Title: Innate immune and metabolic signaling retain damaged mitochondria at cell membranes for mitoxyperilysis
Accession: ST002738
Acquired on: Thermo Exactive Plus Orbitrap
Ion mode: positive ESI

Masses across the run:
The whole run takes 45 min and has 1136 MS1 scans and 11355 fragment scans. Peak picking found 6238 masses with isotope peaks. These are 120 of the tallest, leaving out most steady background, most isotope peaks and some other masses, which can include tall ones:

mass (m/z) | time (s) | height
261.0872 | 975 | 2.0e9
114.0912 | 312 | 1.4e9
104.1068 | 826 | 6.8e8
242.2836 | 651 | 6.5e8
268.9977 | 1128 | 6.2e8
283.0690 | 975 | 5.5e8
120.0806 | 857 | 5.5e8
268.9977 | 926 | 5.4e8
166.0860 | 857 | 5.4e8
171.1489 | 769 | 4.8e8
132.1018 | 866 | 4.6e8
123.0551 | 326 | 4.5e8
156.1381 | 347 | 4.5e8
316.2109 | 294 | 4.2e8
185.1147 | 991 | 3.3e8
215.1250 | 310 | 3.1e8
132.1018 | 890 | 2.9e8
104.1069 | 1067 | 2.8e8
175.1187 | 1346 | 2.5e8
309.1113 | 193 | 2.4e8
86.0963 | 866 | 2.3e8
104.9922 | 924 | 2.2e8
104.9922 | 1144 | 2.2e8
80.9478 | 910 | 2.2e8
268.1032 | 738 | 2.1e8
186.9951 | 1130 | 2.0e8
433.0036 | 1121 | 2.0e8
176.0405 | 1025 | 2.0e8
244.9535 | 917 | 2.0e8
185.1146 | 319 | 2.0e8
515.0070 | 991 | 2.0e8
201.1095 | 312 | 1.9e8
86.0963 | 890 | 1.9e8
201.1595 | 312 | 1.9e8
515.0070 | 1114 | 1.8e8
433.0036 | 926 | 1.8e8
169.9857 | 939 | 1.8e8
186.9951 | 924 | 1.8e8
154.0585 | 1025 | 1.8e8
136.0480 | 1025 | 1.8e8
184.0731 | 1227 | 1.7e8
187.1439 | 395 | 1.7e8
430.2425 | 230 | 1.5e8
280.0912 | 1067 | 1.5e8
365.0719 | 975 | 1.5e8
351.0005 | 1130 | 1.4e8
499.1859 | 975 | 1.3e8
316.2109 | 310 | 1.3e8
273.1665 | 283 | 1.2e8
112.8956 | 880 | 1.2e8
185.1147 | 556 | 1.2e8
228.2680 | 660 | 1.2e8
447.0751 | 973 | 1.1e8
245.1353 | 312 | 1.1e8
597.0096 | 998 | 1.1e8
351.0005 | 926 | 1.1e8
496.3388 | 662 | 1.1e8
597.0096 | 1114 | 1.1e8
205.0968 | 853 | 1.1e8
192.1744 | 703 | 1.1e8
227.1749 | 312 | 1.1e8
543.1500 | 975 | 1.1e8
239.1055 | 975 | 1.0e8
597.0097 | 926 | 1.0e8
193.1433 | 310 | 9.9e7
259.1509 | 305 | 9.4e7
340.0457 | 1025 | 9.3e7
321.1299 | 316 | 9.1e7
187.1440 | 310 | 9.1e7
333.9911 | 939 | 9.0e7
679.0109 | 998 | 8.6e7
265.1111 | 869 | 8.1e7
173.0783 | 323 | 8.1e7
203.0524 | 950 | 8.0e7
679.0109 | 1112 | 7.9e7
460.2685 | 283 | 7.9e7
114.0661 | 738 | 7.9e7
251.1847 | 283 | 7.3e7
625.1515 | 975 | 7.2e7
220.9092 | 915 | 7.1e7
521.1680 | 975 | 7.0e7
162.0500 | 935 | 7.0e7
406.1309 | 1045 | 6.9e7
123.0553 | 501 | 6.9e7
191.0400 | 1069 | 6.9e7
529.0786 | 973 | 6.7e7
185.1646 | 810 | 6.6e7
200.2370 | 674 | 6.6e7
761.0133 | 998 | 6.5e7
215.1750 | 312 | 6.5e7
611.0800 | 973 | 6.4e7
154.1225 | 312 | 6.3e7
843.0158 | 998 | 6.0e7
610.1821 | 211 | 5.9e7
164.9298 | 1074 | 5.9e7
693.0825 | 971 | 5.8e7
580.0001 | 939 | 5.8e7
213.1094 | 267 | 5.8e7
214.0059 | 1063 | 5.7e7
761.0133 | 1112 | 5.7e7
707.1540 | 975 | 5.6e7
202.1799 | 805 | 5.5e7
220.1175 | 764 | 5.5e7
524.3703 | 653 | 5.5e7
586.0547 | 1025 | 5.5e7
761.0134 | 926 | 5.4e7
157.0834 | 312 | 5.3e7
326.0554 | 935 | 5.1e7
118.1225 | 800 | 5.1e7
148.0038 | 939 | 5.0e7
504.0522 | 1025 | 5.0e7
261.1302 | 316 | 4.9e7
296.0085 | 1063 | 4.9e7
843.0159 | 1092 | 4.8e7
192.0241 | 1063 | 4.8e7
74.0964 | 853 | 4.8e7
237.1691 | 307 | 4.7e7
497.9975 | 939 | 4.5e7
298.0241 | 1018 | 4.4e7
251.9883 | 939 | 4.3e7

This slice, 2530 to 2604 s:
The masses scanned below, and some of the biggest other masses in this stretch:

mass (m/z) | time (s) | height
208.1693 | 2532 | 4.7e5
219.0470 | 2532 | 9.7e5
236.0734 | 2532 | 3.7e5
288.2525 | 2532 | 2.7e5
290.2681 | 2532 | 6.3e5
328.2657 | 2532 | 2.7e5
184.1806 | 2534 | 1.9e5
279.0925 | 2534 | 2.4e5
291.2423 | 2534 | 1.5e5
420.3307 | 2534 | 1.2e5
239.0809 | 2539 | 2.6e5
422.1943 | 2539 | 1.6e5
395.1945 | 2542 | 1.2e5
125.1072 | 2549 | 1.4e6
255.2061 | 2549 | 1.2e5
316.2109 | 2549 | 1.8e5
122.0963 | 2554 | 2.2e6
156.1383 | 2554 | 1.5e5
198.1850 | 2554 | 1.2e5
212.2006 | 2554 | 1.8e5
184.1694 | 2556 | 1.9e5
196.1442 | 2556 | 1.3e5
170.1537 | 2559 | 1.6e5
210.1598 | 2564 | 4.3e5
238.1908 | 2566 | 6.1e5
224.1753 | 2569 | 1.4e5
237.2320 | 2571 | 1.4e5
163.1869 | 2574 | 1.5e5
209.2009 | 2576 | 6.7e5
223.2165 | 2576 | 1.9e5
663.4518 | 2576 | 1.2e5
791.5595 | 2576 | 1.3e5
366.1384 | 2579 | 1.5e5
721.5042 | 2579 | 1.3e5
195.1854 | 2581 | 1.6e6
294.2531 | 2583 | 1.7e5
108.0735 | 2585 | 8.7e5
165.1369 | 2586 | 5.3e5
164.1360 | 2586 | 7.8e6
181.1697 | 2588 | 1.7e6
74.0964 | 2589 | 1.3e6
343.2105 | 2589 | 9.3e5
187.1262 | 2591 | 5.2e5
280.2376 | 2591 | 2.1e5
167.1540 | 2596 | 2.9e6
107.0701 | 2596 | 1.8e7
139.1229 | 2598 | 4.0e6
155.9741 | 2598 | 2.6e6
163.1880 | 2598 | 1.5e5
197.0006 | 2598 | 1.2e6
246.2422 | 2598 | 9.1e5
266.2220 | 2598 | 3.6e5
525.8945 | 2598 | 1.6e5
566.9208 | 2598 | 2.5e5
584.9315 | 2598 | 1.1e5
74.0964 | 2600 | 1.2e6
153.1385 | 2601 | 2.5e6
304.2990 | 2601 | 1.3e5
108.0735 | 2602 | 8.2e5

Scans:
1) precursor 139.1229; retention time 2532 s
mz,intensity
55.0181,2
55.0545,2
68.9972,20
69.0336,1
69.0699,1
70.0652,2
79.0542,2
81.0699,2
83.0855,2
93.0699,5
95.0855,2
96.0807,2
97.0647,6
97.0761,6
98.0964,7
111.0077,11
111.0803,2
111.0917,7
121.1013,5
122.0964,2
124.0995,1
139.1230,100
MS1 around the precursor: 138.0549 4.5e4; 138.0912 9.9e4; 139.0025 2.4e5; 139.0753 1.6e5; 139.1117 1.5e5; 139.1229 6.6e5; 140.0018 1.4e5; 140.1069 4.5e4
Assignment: Best ion formula, uncertain: C8H15N2+.

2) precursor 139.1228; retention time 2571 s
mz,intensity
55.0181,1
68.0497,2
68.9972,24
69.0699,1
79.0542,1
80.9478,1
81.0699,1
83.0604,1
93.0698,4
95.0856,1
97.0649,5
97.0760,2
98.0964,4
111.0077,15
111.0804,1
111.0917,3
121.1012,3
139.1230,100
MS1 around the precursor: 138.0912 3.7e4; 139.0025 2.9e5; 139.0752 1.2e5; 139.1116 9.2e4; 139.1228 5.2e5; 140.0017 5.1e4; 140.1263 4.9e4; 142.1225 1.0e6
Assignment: Best ion formula, uncertain: C8H15N2+. The spectrum may be mixed.

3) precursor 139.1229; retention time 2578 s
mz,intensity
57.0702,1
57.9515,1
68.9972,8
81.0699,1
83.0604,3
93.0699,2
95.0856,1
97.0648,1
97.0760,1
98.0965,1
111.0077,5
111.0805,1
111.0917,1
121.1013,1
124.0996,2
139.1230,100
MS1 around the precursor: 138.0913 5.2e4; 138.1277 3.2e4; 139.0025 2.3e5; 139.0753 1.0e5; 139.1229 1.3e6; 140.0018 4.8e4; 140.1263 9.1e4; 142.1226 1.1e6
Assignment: Best ion formula, uncertain: C8H15N2+.

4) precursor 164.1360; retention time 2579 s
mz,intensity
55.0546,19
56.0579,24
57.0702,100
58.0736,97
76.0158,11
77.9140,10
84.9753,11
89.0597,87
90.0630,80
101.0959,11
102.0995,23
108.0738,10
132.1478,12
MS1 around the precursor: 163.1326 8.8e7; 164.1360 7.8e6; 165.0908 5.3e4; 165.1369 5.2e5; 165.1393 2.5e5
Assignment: Mass differences fit C4H8 to 108.0738. No confident formula. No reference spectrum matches.

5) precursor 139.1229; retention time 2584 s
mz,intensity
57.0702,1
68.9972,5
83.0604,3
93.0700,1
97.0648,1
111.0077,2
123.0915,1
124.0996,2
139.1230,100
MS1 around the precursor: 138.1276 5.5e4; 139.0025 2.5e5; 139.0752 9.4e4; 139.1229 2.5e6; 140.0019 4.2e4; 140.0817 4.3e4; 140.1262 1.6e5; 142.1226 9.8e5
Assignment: Best ion formula, uncertain: C8H15N2+.

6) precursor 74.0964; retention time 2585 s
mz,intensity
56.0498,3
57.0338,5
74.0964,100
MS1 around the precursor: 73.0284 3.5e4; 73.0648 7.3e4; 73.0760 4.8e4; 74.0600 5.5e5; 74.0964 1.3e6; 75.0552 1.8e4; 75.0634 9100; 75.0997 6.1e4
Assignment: Best ion formula, uncertain: C4H12N+.

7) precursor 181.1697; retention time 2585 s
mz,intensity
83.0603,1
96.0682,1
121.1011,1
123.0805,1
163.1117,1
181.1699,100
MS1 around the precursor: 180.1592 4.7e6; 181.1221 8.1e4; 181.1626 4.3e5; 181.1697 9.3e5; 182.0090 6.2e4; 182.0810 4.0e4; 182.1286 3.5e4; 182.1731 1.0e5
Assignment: Ion formula C11H21N2+; adduct and structure open. This scan alone may not settle the call.
Peak assignments:
- 181.1699: C11H21N2+ precursor
- 121.1011: C9H13+ (loss of C2H8N2)
- 83.0603: C4H7N2+ (loss of C7H14)

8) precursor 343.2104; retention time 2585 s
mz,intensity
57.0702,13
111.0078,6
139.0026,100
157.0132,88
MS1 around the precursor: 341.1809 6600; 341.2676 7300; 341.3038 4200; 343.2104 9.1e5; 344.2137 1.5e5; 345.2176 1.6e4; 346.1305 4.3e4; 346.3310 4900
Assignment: [M+H]+ of C18H30O6; a weak lead is tributyl (Z)-prop-1-ene-1,2,3-tricarboxylate, CCCCOC(=O)C=C(CC(=O)OCCCC)C(=O)OCCCC or something close to it. Class: Carboxylic acids and derivatives.
Peak assignments:
- 157.0132: C6H5O5+
- 111.0078: C5H3O3+
- 57.0702: C4H9+

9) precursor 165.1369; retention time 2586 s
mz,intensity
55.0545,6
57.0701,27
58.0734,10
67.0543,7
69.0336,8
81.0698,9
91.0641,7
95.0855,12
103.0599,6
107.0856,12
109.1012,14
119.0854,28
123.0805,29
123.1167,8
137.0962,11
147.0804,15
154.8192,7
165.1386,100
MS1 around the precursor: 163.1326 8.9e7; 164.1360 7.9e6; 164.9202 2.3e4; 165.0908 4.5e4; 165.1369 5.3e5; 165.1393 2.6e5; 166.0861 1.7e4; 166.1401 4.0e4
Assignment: Small ions: 123.1167 C9H15+, 119.0854 C9H11+, 109.1012 C8H13+, 107.0856 C8H11+, 95.0855 C7H11+, 81.0698 C6H9+, 67.0543 C5H7+, 57.0701 C4H9+, 55.0545 C4H7+. No confident formula. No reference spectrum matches.

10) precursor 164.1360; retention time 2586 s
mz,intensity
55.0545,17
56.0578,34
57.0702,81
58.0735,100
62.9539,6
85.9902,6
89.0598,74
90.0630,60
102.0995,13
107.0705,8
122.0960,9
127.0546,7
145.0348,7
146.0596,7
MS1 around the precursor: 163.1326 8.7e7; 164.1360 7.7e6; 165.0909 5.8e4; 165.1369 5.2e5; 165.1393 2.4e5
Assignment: No confident formula. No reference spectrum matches.

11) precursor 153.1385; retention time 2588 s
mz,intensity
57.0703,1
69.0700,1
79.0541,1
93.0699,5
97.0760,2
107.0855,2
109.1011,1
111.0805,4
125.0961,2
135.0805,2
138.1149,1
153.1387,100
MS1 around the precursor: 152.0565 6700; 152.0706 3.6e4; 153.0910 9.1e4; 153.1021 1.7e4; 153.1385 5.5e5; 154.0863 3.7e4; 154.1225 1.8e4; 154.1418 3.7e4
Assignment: Best ion formula, uncertain: C9H17N2+. This scan alone may not settle the call.
Peak assignments:
- 153.1387: C9H17N2+ precursor
- 109.1011: C8H13+ (loss of CH4N2)
- 107.0855: C8H11+ (loss of CH6N2)
- 97.0760: C5H9N2+ (loss of C4H8)
- 93.0699: C7H9+ (loss of C2H8N2)
- 79.0541: C6H7+ (loss of C3H10N2)
- 69.0700: C5H9+ (loss of C4H8N2)
- 57.0703: C4H9+ (loss of C5H8N2)

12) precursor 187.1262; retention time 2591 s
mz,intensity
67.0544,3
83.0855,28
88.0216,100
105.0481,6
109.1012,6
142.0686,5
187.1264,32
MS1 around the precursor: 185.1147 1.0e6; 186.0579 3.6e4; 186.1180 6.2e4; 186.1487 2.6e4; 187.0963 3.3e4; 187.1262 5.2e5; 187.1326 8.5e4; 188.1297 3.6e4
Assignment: Likely 3-cyclohexyl-1,1-dimethylthiourea, CN(C)C(=S)NC1CCCCC1 (C9H18N2S, [M+H]+).
Peak assignments:
- 187.1264: C9H19N2S+ precursor
- 142.0686: C7H12NS+ (loss of C2H7N)
- 109.1012: C8H13+ (loss of CH6N2S)
- 105.0481: C3H9N2S+ (loss of C6H10)
- 88.0216: C3H6NS+ (loss of C6H13N)
- 83.0855: C6H11+ (piece *C1CCCCC1)
Chance of each structure for C9H18N2S [M+H]+:
- 3-cyclohexyl-1,1-dimethylthiourea, CN(C)C(=S)NC1CCCCC1, p=0.74
- something else, p=0.26

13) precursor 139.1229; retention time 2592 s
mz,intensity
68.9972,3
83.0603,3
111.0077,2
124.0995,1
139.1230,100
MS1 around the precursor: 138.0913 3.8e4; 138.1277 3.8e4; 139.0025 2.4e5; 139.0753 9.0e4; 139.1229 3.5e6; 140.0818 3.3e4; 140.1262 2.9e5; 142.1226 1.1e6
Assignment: Best ion formula, uncertain: C8H15N2+.

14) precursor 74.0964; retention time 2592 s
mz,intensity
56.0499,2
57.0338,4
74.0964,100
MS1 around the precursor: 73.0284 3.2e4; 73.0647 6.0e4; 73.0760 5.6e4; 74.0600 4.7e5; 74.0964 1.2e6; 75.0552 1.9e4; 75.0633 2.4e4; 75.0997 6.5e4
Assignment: Best ion formula, uncertain: C4H12N+.

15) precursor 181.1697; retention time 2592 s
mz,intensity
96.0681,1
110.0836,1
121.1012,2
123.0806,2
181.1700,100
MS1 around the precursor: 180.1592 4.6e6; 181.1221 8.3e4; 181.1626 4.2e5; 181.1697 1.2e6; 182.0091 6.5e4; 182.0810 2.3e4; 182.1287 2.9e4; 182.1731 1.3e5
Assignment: Best ion formula, uncertain: C11H21N2+.
Peak assignments:
- 181.1700: C11H21N2+ precursor
- 121.1012: C9H13+ (loss of C2H8N2)

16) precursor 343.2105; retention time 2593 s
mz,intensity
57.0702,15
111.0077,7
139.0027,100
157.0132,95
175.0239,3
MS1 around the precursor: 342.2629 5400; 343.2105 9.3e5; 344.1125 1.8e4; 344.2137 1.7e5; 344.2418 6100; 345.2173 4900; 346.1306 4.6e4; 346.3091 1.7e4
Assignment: [M+H]+ of C18H30O6; a weak lead is tributyl (Z)-prop-1-ene-1,2,3-tricarboxylate, CCCCOC(=O)C=C(CC(=O)OCCCC)C(=O)OCCCC or something close to it. Class: Carboxylic acids and derivatives.
Peak assignments:
- 157.0132: C6H5O5+
- 111.0077: C5H3O3+
- 57.0702: C4H9+

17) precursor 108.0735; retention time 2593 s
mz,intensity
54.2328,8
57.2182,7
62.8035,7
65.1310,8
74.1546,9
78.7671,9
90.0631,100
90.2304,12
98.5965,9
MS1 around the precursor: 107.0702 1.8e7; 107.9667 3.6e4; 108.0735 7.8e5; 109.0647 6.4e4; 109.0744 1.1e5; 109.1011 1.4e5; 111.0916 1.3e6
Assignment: Best ion formula, uncertain: C4H11O3+. What was isolated is the M+1 isotope of that ion.

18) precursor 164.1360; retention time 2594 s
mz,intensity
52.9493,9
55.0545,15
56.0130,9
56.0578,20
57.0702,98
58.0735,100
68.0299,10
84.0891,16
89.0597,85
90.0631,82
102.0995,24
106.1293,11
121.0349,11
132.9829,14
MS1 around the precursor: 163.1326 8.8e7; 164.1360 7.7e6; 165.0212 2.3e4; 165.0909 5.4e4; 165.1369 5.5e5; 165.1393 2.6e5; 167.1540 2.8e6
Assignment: No confident formula. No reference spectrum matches.

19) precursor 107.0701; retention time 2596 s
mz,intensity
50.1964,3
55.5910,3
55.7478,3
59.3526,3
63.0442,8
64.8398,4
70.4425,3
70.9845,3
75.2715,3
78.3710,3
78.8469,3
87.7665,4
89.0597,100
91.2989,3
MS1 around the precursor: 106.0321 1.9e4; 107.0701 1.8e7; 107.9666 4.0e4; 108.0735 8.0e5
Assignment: C4H11O3+; most likely C4H10O3 as [M+H]+. No structure assigned.
Peak assignments:
- 89.0597: C4H9O2+ (loss of H2O)
- 63.0442: C2H7O2+ (loss of C2H4O)
Chance of each structure for C4H10O3 [M+H]+:
- Diethylene glycol, OCCOCCO, p=0.41
- 1,2,4-Butanetriol, OCCC(O)CO, p=0.18
- 3-methoxypropane-1,2-diol, COCC(O)CO, p=0.08
- something else, p=0.33

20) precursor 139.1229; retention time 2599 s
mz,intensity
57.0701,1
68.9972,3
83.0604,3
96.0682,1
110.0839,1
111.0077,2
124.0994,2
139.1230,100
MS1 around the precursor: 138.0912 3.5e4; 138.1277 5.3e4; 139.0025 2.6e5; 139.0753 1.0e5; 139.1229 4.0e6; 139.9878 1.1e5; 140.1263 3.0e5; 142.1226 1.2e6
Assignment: Best ion formula, uncertain: C8H15N2+.
Peak assignments:
- 139.1230: C8H15N2+ precursor
- 83.0604: C4H7N2+ (loss of C4H8)
- 57.0701: C4H9+ (loss of C4H6N2)
Chance of each structure:
- 5-tert-butyl-2-methyl-1H-imidazole, Cc1ncc(C(C)(C)C)[nH]1 as [M+H]+, p=0.07
- C4mim, CCCCn1cc[n+](C)c1 as [M]+, p=0.03
- something else, p=0.90

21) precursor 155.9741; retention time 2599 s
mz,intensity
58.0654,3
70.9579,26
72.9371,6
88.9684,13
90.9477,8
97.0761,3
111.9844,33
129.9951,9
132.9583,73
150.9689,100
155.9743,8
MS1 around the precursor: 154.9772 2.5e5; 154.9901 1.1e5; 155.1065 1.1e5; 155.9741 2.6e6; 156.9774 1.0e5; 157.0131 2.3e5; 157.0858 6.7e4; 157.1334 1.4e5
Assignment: Likely inorganic or metal-containing ion.

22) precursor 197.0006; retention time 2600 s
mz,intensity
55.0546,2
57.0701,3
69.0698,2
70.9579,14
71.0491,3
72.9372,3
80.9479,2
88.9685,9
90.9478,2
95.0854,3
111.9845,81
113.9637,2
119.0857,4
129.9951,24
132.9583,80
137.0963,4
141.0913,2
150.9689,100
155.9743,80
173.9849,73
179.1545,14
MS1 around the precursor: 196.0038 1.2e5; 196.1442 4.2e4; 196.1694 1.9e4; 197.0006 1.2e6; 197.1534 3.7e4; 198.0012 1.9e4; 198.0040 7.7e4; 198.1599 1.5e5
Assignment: Likely inorganic or metal-containing ion.

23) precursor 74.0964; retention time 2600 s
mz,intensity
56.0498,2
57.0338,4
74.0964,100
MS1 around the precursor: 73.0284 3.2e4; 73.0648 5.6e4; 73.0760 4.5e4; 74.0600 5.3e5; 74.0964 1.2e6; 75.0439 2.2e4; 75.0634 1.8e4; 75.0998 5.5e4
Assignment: Best ion formula, uncertain: C4H12N+.

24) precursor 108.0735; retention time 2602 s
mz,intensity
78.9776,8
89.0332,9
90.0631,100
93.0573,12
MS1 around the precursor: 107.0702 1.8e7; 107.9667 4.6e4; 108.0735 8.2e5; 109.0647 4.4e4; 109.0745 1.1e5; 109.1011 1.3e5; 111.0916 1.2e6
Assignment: Best ion formula, uncertain: C4H11O3+. What was isolated is the M+1 isotope of that ion.

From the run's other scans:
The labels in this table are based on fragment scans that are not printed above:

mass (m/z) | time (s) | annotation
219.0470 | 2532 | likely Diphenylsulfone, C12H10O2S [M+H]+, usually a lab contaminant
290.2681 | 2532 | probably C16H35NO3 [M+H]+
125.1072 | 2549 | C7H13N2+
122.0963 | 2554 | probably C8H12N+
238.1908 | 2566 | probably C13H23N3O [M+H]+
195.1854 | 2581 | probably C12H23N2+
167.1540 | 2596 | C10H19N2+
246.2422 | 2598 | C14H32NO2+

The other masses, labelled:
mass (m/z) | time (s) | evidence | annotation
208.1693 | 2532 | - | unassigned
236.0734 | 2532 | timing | probably [M+NH4]+ of the molecule that gives 219.0470 (likely Diphenylsulfone), usually a lab contaminant
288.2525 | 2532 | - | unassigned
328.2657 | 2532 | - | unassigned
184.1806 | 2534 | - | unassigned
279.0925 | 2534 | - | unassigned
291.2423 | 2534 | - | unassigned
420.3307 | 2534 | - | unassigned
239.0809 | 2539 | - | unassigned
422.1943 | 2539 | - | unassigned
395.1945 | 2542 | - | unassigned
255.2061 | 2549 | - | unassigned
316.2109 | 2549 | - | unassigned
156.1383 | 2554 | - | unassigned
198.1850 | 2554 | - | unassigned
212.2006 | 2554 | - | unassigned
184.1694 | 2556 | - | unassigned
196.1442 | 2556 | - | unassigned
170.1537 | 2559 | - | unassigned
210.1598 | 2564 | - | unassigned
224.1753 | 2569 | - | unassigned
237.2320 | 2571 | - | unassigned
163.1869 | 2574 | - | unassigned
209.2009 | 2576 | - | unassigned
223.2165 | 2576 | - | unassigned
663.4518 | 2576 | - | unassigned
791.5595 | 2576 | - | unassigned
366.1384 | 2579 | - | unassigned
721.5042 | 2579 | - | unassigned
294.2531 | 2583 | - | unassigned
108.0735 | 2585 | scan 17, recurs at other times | perhaps an isotope peak of C4H11O3+ (perhaps background, or a peak's tail)
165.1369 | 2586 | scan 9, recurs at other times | unassigned (perhaps background, or a peak's tail)
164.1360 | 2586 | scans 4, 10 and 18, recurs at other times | unassigned (perhaps background, or a peak's tail)
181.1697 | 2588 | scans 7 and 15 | probably C11H21N2+
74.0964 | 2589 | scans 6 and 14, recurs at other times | tentatively C4H12N+ (perhaps background, or a peak's tail)
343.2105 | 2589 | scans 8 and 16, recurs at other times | tentatively tributyl (Z)-prop-1-ene-1,2,3-tricarboxylate or an isomer, C18H30O6 [M+H]+, usually a lab contaminant (perhaps background, or a peak's tail)
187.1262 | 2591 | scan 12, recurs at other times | likely 3-cyclohexyl-1,1-dimethylthiourea, C9H18N2S [M+H]+ (perhaps background, or a peak's tail)
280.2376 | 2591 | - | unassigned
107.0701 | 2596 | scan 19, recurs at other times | probably C4H10O3 [M+H]+ (perhaps background, or a peak's tail)
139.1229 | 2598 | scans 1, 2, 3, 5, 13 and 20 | tentatively C8H15N2+
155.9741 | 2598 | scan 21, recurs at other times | probably an inorganic or metal-containing ion (perhaps background, or a peak's tail)
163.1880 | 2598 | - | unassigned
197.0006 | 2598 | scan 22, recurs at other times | probably an inorganic or metal-containing ion (perhaps background, or a peak's tail)
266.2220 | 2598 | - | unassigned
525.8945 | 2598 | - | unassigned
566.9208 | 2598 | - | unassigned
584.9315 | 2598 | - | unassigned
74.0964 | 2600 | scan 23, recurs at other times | tentatively C4H12N+ (perhaps background, or a peak's tail)
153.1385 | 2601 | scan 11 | tentatively C9H17N2+
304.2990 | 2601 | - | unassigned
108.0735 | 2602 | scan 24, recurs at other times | perhaps an isotope peak of C4H11O3+ (perhaps background, or a peak's tail)

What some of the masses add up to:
- At 2532 s, 2 masses probably come from one molecule, likely Diphenylsulfone (C12H10O2S), usually a lab contaminant: 219.0470 [M+H]+ and 236.0734 [M+NH4]+.